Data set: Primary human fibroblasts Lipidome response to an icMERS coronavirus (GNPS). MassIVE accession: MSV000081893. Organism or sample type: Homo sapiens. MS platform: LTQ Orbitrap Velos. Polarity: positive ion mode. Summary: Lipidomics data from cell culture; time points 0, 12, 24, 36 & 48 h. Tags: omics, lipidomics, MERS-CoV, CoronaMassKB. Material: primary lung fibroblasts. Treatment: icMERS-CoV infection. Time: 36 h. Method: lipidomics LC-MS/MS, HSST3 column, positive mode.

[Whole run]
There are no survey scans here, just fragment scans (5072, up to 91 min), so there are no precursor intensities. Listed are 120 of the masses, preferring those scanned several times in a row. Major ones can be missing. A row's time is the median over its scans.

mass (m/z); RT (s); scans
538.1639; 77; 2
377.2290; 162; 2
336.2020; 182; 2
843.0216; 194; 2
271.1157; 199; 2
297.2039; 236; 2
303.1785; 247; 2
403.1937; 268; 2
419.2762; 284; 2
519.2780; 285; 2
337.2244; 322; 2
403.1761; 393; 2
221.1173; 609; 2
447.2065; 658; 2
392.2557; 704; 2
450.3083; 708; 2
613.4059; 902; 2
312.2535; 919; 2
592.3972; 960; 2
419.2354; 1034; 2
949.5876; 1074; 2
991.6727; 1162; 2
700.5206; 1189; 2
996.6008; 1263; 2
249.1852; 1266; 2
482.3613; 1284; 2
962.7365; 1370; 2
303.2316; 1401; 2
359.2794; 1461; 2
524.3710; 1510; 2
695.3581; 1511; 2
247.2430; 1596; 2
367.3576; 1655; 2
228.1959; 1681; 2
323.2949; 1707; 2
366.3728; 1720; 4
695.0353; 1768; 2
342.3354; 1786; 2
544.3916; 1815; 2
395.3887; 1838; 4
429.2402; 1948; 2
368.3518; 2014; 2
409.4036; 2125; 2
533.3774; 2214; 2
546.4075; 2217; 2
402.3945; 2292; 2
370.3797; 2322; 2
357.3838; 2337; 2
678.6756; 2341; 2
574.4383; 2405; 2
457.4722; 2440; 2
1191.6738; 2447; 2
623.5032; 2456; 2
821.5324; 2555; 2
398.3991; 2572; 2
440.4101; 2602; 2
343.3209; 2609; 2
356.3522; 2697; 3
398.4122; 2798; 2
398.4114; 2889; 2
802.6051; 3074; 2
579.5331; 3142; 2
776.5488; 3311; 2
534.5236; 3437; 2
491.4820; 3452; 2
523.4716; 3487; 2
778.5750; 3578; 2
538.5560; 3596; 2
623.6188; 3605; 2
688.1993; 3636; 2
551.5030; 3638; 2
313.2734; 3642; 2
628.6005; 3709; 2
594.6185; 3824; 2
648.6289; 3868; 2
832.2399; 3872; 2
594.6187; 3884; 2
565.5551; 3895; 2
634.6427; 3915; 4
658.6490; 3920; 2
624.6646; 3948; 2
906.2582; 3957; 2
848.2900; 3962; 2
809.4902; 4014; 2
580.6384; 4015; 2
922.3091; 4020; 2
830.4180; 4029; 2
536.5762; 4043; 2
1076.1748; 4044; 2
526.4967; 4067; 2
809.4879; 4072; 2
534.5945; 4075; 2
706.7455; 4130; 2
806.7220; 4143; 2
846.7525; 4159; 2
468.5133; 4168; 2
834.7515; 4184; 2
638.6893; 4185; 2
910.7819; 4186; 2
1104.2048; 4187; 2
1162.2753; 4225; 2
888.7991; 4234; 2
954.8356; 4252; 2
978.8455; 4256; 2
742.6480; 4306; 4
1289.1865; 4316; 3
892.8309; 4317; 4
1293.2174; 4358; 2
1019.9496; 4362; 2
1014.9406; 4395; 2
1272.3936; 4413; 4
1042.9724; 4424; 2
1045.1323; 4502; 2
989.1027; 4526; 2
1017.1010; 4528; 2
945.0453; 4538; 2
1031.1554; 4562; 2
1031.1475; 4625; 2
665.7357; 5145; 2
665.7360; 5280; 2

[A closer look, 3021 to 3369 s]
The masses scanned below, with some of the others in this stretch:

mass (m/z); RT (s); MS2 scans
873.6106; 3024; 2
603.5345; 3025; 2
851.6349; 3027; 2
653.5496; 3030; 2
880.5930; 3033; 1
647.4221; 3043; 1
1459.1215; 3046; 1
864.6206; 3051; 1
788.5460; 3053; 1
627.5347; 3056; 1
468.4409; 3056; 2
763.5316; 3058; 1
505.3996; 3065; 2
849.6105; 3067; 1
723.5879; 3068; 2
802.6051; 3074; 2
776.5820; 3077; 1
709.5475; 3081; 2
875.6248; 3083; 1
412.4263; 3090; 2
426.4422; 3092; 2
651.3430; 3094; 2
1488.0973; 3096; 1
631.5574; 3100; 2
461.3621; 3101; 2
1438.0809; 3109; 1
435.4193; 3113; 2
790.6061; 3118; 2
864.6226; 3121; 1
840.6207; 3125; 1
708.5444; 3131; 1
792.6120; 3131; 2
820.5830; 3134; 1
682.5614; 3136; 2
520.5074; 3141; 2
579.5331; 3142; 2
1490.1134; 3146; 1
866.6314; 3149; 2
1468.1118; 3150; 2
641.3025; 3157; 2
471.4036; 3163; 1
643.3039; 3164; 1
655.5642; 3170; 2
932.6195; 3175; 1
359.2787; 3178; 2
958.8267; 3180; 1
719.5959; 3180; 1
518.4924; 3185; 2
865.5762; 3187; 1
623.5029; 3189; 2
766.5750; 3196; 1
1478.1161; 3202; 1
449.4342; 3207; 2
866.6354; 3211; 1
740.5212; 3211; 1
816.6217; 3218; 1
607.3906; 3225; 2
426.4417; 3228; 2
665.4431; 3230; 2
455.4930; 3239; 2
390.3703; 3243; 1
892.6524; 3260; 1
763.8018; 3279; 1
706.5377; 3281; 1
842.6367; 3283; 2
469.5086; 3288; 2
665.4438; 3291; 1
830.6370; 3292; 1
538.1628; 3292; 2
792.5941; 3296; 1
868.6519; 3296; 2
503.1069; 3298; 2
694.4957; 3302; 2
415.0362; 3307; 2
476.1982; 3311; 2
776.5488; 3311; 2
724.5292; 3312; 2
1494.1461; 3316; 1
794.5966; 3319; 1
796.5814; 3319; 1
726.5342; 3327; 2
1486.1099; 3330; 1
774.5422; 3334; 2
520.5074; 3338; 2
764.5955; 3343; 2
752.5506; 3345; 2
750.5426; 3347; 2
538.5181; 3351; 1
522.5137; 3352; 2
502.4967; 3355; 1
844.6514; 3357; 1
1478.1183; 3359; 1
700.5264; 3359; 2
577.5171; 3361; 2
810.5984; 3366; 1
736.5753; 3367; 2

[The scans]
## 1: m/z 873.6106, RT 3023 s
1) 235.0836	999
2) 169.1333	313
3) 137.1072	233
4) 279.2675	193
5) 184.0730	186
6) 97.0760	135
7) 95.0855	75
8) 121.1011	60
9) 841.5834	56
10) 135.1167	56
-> Low-mass fragments fit 137.1072 C8H13N2+, 135.1167 C10H15+, 121.1011 C9H13+, 97.0760 C5H9N2+, 95.0855 C7H11+. Formula: undetermined. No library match.

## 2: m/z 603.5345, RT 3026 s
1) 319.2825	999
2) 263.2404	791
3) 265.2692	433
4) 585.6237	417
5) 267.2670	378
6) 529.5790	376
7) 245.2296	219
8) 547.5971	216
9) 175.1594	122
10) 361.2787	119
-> Ion formula C39H71O4+; adduct and structure open.

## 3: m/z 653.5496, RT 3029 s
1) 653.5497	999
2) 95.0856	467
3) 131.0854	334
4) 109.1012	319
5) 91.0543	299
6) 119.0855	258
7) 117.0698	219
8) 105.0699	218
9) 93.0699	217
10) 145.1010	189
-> Ion formula C43H73O4+; adduct and structure open. Estimated probability 0.98. Class: Glycerolipids.
Peaks: 91.0543 C7H7+ | 93.0699 C7H9+ | 95.0856 C7H11+ | 105.0699 C8H9+ | 109.1012 C8H13+ | 117.0698 C9H9+ | 119.0855 C9H11+ | 131.0854 C10H11+ | 145.1010 C11H13+ | 653.5497 precursor

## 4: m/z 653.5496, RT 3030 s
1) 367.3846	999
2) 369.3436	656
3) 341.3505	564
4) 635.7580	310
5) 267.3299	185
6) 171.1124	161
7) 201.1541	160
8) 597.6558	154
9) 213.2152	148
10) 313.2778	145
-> Ion formula C43H73O4+; adduct and structure open. A better scan would help confirm this. Much of the strong signal is not assigned to this ion.

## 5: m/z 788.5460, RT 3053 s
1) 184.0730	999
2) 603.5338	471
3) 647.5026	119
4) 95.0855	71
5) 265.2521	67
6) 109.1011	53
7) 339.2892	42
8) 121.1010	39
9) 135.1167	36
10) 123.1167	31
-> phosphatidylserine; PS 36:2; C42H78NO10P; [M+H]+. Only the total of carbons and double bonds is known.
Peaks: 95.0855 C7H11+ | 109.1011 C8H13+ | 265.2521 C18H33O+ | 339.2892 C21H39O3+ | 603.5338 C39H71O4+ | 647.5026 C36H72O7P+

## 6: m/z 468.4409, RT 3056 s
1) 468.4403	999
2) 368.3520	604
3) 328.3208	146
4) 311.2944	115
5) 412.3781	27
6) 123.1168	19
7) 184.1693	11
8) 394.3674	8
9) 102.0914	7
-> C29H58NO3+; most likely C29H57NO3 as [M+H]+. No structure assigned. Estimated probability 0.92. Class: Fatty Acyls.
Peaks: 311.2944 C20H39O2+ | 328.3208 C20H42NO2+ | 368.3520 C23H46NO2+ | 412.3781 C25H50NO3+ (loss of C4H8) | 468.4403 precursor
Candidates for C29H57NO3 [M+H]+, with the chance of each: CCCCCCCCCCCCCCCCCC(=O)OCCN1C(C)(C)CC(O)CC1(C)C: 51% | not listed: 49%

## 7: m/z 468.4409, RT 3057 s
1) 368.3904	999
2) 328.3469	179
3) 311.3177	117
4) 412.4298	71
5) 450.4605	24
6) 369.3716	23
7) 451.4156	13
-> Ion formula probably C29H58NO3+. Estimated probability 0.51.
Peaks: 368.3904 C24H50NO+

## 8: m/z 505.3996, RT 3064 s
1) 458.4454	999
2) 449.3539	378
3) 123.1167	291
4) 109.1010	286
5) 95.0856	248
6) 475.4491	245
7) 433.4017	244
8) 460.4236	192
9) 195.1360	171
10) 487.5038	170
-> Low-mass fragments fit 123.1167 C9H15+, 109.1010 C8H13+, 95.0856 C7H11+. Formula: undetermined. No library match.

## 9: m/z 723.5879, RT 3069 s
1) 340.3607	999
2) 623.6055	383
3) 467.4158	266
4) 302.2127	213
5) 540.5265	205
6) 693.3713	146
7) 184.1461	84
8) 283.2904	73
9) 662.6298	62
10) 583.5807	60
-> Ion formula probably C42H79N2O7+. A better scan would help confirm this.

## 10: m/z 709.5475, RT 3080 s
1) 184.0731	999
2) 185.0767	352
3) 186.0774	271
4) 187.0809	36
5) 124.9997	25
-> A weak lead: PC 29:0, C37H74NO8P, [M+NH4]+. A better scan would help confirm this. Estimated probability 0.62.
Peaks: 184.0731 C5H15NO4P+

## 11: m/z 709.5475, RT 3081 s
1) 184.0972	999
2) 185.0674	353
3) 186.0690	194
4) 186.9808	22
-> A weak lead: PC 29:0, C37H74NO8P, [M+NH4]+. A better scan would help confirm this. Estimated probability 0.65.
Peaks: 184.0972 C9H14NO3+ | 185.0674 C4H14N2O4P+

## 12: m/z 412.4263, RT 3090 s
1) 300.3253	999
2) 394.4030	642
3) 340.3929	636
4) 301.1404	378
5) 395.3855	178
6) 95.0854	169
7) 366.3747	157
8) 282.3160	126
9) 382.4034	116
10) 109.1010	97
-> Low-mass fragments fit 109.1010 C8H13+, 95.0854 C7H11+. Formula: undetermined. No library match.

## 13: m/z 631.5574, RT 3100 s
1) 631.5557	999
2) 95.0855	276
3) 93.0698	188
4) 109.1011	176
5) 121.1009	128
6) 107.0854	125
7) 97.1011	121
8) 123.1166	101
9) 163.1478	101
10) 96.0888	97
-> Low-mass fragments fit 163.1478 C12H19+, 123.1166 C9H15+, 121.1009 C9H13+, 109.1011 C8H13+, 107.0854 C8H11+, 97.1011 C7H13+, 95.0855 C7H11+, 93.0698 C7H9+. Candidate ion formulas, none certain: C41H76O2P+ 0.78. If right, neutral C41H75O2P, [M+H]+. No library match.

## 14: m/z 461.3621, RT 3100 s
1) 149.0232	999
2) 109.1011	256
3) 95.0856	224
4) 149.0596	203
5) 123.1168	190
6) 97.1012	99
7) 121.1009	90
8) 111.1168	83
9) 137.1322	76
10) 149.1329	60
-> C29H49O4+; most likely C29H48O4 as [M+H]+. No structure assigned. Estimated probability 0.85. Class: Benzene and substituted derivatives.
Peaks: 95.0856 C7H11+ | 97.1012 C7H13+ | 109.1011 C8H13+ | 111.1168 C8H15+ | 121.1009 C9H13+ | 123.1168 C9H15+ | 137.1322 C10H17+ | 149.0232 C8H5O3+ | 149.0596 C9H9O2+ | 149.1329 C11H17+
Candidates for C29H48O4 [M+H]+, with the chance of each: 1-O-decyl 2-O-undecyl benzene-1,2-dicarboxylate, CCCCCCCCCCCOC(=O)c1ccccc1C(=O)OCCCCCCCCCC: 19% | 2-henicosoxycarbonylbenzoic acid, CCCCCCCCCCCCCCCCCCCCCOC(=O)c1ccccc1C(=O)O: 7% | 1-O-decyl 2-O-(9-methyldecyl) benzene-1,2-dicarboxylate, CCCCCCCCCCOC(=O)c1ccccc1C(=O)OCCCCCCCCC(C)C: 3% | not listed: 71%

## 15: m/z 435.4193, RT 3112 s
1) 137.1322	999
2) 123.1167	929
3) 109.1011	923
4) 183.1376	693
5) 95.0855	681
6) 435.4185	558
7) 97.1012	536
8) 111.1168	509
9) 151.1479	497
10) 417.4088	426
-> Ion formula C29H55O2+; adduct and structure open. Estimated probability 0.93.
Peaks: 95.0855 C7H11+ | 97.1012 C7H13+ | 109.1011 C8H13+ | 111.1168 C8H15+ | 123.1167 C9H15+ | 137.1322 C10H17+ | 151.1479 C11H19+ | 183.1376 C11H19O2+ | 417.4088 C29H53O+ (loss of H2O) | 435.4185 precursor

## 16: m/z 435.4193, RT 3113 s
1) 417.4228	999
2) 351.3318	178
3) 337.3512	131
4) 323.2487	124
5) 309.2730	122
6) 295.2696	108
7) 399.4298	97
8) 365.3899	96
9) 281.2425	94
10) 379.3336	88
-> Ion formula C29H55O2+; adduct and structure open. A better scan would help confirm this. Much of the strong signal is not assigned to this ion.

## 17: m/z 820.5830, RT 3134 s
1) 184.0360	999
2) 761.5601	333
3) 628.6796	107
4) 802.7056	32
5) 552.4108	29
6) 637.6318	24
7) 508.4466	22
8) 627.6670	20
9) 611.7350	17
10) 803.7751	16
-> Ion formula probably C47H83NO8P+.
Peaks: 184.0360 C4H11NO5P+

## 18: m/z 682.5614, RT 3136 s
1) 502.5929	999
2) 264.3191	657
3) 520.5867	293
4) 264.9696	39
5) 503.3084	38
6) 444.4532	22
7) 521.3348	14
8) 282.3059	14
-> Ion formula C40H76NO7+; adduct and structure open. A better scan would help confirm this. Much of the strong signal is not assigned to this ion.

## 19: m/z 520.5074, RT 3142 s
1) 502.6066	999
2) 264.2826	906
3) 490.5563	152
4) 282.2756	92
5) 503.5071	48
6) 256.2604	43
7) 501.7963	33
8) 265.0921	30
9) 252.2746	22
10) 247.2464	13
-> Ion formula C34H66NO2+; adduct and structure open. A better scan would help confirm this. Much of the strong signal is not assigned to this ion.

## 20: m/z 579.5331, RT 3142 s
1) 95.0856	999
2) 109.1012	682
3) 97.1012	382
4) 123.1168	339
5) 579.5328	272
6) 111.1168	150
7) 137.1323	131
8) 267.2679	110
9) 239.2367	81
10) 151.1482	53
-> Ion formula probably C37H71O4+.
Peaks: 95.0856 C7H11+ | 97.1012 C7H13+ | 109.1012 C8H13+ | 111.1168 C8H15+ | 123.1168 C9H15+ | 137.1323 C10H17+ | 151.1482 C11H19+ | 239.2367 C16H31O+ | 267.2679 C18H35O+ | 579.5328 precursor

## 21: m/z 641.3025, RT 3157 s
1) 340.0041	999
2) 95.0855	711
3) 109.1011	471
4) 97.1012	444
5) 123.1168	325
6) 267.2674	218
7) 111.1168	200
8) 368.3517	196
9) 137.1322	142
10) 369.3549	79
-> Low-mass fragments fit 137.1322 C10H17+, 123.1168 C9H15+, 111.1168 C8H15+, 109.1011 C8H13+, 97.1012 C7H13+, 95.0855 C7H11+. Formula: undetermined. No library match.

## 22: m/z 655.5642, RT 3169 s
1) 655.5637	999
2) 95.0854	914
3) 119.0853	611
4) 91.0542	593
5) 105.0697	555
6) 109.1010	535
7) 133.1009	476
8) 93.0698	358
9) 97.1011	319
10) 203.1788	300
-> C43H75O4+; most likely C43H76O5 as [M+H-H2O]+. No structure assigned. Estimated probability 0.97. Class: Glycerolipids.
Peaks: 91.0542 C7H7+ | 93.0698 C7H9+ | 95.0854 C7H11+ | 97.1011 C7H13+ | 105.0697 C8H9+ | 109.1010 C8H13+ | 119.0853 C9H11+ | 133.1009 C10H13+ | 203.1788 C15H23+ | 655.5637 precursor

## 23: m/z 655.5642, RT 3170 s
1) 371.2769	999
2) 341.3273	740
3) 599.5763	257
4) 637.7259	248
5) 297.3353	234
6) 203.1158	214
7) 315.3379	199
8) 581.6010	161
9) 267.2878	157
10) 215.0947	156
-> Ion formula C43H75O4+; adduct and structure open. A better scan would help confirm this.

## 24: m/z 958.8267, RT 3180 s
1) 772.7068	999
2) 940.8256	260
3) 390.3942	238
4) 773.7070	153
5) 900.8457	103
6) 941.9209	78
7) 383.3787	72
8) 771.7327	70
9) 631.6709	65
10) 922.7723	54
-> A weak lead: HexCer 50:0;O4, C56H111NO10, [M+H]+. Estimated probability 0.58.
Peaks: 631.6709 C44H87O+ | 772.7068 C46H94NO7+

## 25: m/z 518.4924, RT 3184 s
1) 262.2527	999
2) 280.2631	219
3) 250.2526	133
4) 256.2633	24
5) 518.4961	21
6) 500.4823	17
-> Ion formula C34H64NO2+; adduct and structure open. Estimated probability 1.00. Class: Sphingolipids.
Peaks: 250.2526 C17H32N+ | 262.2527 C18H32N+ | 280.2631 C18H34NO+ | 518.4961 precursor

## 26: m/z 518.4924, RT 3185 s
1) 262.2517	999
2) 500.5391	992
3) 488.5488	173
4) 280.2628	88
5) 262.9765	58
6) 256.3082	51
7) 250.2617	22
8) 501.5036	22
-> Ion formula probably C34H64NO2+. Much of the strong signal is not assigned to this ion.

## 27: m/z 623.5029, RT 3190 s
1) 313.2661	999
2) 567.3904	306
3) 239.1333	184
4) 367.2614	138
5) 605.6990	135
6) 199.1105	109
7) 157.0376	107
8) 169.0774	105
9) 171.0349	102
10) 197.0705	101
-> Ion formula C41H67O4+; adduct and structure open. A better scan would help confirm this. Much of the strong signal is not assigned to this ion.

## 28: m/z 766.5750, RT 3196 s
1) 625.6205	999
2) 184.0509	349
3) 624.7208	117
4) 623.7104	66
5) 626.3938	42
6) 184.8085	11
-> Ion formula probably C44H81NO7P+. A better scan would help confirm this.

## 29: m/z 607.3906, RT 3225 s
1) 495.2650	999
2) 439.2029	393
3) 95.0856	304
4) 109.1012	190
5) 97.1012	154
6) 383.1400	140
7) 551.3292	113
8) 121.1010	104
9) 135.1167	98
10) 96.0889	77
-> C38H56O4P+; most likely C38H55O4P as [M+H]+. No structure assigned. Estimated probability 0.80.
Peaks: 95.0856 C7H11+ | 97.1012 C7H13+ | 109.1012 C8H13+ | 121.1010 C9H13+ | 135.1167 C10H15+ | 383.1400 C22H24O4P+ | 439.2029 C26H32O4P+ | 495.2650 C30H40O4P+ | 551.3292 C34H48O4P+ (loss of C4H8)
Candidates for C38H55O4P [M+H]+, with the chance of each: CC(C)(C)c1ccc(OP(=O)(Oc2ccc(C(C)(C)C)cc2C(C)(C)C)Oc2ccc(C(C)(C)C)cc2C(C)(C)C)cc1 (in silico): 15% | (2-tert-butylphenyl) bis(2,4-ditert-butylphenyl) phosphate, CC(C)(C)c1ccc(OP(=O)(Oc2ccccc2C(C)(C)C)Oc2ccc(C(C)(C)C)cc2C(C)(C)C)c(C(C)(C)C)c1: 6% | not listed: 79%

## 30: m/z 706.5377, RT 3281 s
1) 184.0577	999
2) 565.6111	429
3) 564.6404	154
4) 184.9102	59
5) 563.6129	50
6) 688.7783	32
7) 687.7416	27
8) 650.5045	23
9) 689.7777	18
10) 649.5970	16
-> Ion formula probably C38H77NO8P+.

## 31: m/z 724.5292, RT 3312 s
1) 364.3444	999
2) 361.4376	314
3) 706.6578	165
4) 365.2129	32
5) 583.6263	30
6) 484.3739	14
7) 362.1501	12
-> Ion formula C41H75NO7P+; adduct and structure open. A better scan would help confirm this. Much of the strong signal is not assigned to this ion.

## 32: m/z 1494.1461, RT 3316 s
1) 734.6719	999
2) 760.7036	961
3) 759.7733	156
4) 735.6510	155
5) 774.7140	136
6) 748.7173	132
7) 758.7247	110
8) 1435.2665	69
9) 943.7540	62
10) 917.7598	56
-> Ion formula probably C80H164N2NaO16P2+. This ion alone may not settle the call. Much of the strong signal is not assigned to this ion.

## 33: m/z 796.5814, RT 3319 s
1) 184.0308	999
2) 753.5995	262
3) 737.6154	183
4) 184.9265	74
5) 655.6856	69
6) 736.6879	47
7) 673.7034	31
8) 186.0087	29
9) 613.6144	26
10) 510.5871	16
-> C45H83NO8P+; most likely C45H82NO8P as [M+H]+. No structure assigned. A better scan would help confirm this. Estimated probability 0.81.

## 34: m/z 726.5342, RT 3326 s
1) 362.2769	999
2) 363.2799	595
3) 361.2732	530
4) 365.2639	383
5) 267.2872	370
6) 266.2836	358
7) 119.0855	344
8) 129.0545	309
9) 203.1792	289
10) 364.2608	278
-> Low-mass fragments fit 119.0855 C9H11+. Formula: undetermined. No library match.

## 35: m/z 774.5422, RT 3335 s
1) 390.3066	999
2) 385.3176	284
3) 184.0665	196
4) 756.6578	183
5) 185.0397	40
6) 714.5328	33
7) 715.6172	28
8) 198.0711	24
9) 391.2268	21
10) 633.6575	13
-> Ion formula C45H77NO7P+; adduct and structure open. Estimated probability 0.97. Class: Glycerophospholipids. A better scan would help confirm this.

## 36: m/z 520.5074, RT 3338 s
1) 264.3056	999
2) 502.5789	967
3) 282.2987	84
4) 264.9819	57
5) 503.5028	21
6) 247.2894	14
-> Ion formula C34H66NO2+; adduct and structure open. A better scan would help confirm this. Much of the strong signal is not assigned to this ion.

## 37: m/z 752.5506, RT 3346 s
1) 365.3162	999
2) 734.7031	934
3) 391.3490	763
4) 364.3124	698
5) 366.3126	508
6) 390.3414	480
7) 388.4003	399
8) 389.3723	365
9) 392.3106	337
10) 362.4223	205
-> Ion formula probably C43H77NO7P+. The selected precursor is its M+2 isotope peak. Estimated probability 0.68.

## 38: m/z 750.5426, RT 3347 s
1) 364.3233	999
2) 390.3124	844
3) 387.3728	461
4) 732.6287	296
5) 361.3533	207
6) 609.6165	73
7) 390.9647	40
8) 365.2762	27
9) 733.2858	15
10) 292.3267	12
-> Ion formula probably C43H77NO7P+. Estimated probability 0.74.
Peaks: 390.3124 C21H45NO3P+

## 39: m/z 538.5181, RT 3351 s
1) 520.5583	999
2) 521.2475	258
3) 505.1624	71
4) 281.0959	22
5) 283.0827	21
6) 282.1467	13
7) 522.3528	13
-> Ion formula probably C34H68NO3+. Much of the strong signal is not assigned to this ion.

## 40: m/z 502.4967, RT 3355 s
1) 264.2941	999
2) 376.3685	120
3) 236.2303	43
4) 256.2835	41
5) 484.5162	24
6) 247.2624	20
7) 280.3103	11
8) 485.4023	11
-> Ion formula probably C34H64NO+. A better scan would help confirm this. Much of the strong signal is not assigned to this ion.

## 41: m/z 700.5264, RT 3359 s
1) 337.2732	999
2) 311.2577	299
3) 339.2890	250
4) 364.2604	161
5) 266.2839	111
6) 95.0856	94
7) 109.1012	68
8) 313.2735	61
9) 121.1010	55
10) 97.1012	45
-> [M+H]+ of C39H74NO7P. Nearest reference: PE O-34:3; the fit is partial. (ether phosphatidylethanolamine).
Peaks: 95.0856 C7H11+ | 97.1012 C7H13+ | 109.1012 C8H13+ | 121.1010 C9H13+ | 266.2839 C18H36N+ | 311.2577 C19H35O3+ | 313.2735 C19H37O3+ | 337.2732 C21H37O3+ | 339.2890 C21H39O3+ | 364.2604 C18H39NO4P+

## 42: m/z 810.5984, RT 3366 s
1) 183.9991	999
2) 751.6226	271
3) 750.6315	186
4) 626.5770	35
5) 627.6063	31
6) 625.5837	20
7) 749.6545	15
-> Ion formula probably C46H85NO8P+.

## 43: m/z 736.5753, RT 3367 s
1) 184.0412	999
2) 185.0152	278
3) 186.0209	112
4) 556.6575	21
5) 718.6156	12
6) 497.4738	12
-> Ion formula probably C43H78NO8+. A better scan would help confirm this. Much of the strong signal is not assigned to this ion.

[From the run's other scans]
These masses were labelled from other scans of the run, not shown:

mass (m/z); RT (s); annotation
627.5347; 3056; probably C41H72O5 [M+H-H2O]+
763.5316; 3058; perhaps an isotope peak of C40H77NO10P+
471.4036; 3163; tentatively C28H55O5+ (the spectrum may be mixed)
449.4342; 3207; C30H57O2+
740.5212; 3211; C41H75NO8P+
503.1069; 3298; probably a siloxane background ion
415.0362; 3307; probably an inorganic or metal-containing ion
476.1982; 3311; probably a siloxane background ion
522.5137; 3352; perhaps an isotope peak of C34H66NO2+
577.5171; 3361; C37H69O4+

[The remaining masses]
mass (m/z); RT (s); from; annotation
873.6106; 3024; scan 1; unassigned
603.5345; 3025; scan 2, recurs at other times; probably C39H71O4+ (perhaps background, or a peak's tail)
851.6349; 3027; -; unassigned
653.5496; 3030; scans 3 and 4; C43H73O4+
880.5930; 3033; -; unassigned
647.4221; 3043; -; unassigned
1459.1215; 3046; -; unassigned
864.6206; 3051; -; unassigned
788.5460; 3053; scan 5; PS 36:2, C42H78NO10P [M+H]+
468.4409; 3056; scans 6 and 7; probably C29H57NO3 [M+H]+
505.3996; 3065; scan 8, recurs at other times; unassigned (perhaps background, or a peak's tail)
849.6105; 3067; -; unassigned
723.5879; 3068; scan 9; tentatively C42H79N2O7+
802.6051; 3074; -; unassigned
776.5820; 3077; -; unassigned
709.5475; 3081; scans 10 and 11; tentatively PC 29:0, C37H74NO8P [M+NH4]+
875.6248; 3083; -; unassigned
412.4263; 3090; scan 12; unassigned
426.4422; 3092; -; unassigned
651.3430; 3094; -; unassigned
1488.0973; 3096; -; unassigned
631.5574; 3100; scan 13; unassigned
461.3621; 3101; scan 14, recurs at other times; probably C29H48O4 [M+H]+ (perhaps background, or a peak's tail)
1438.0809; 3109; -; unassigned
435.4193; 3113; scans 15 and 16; C29H55O2+
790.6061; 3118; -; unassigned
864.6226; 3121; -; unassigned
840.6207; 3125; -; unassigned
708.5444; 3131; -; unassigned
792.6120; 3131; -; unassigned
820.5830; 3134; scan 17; tentatively C47H83NO8P+
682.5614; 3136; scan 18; probably C40H76NO7+ (the spectrum may be mixed)
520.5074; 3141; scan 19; probably C34H66NO2+ (the spectrum may be mixed)
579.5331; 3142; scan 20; tentatively C37H71O4+
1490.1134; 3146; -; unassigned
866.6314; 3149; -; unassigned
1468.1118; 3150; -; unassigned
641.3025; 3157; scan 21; unassigned
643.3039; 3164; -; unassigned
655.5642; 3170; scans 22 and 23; probably C43H76O5 [M+H-H2O]+
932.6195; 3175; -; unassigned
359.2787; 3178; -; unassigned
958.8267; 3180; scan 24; tentatively HexCer 50:0;O4, C56H111NO10 [M+H]+
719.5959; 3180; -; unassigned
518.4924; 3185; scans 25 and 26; C34H64NO2+
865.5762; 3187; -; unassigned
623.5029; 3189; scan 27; probably C41H67O4+ (the spectrum may be mixed)
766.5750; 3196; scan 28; tentatively C44H81NO7P+
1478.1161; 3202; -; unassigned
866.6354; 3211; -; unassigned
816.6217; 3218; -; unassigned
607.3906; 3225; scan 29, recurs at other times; probably C38H55O4P [M+H]+ (perhaps background, or a peak's tail)
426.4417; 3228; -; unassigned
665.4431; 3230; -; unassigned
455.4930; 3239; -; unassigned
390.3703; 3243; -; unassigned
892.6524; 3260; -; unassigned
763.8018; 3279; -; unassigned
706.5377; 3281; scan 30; tentatively C38H77NO8P+
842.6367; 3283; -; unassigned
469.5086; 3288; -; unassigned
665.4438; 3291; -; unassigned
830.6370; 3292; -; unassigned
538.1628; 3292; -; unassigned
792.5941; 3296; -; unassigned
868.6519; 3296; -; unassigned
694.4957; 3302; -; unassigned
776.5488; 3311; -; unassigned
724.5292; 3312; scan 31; probably C41H75NO7P+ (the spectrum may be mixed)
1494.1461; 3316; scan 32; tentatively C80H164N2NaO16P2+ (the spectrum may be mixed)
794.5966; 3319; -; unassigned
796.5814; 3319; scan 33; probably C45H82NO8P [M+H]+
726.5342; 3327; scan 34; unassigned
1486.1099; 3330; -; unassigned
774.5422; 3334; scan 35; probably C45H77NO7P+
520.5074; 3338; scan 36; probably C34H66NO2+ (the spectrum may be mixed)
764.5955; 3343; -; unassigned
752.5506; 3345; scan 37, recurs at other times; perhaps an isotope peak of C43H77NO7P+ (perhaps background, or a peak's tail)
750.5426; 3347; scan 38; tentatively C43H77NO7P+
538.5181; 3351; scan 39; tentatively C34H68NO3+ (the spectrum may be mixed)
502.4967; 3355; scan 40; tentatively C34H64NO+ (the spectrum may be mixed)
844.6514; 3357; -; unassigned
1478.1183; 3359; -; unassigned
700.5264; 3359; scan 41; tentatively PE O-34:3 or an isomer, C39H74NO7P [M+H]+
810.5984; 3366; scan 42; tentatively C46H85NO8P+
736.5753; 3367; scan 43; tentatively C43H78NO8+ (the spectrum may be mixed)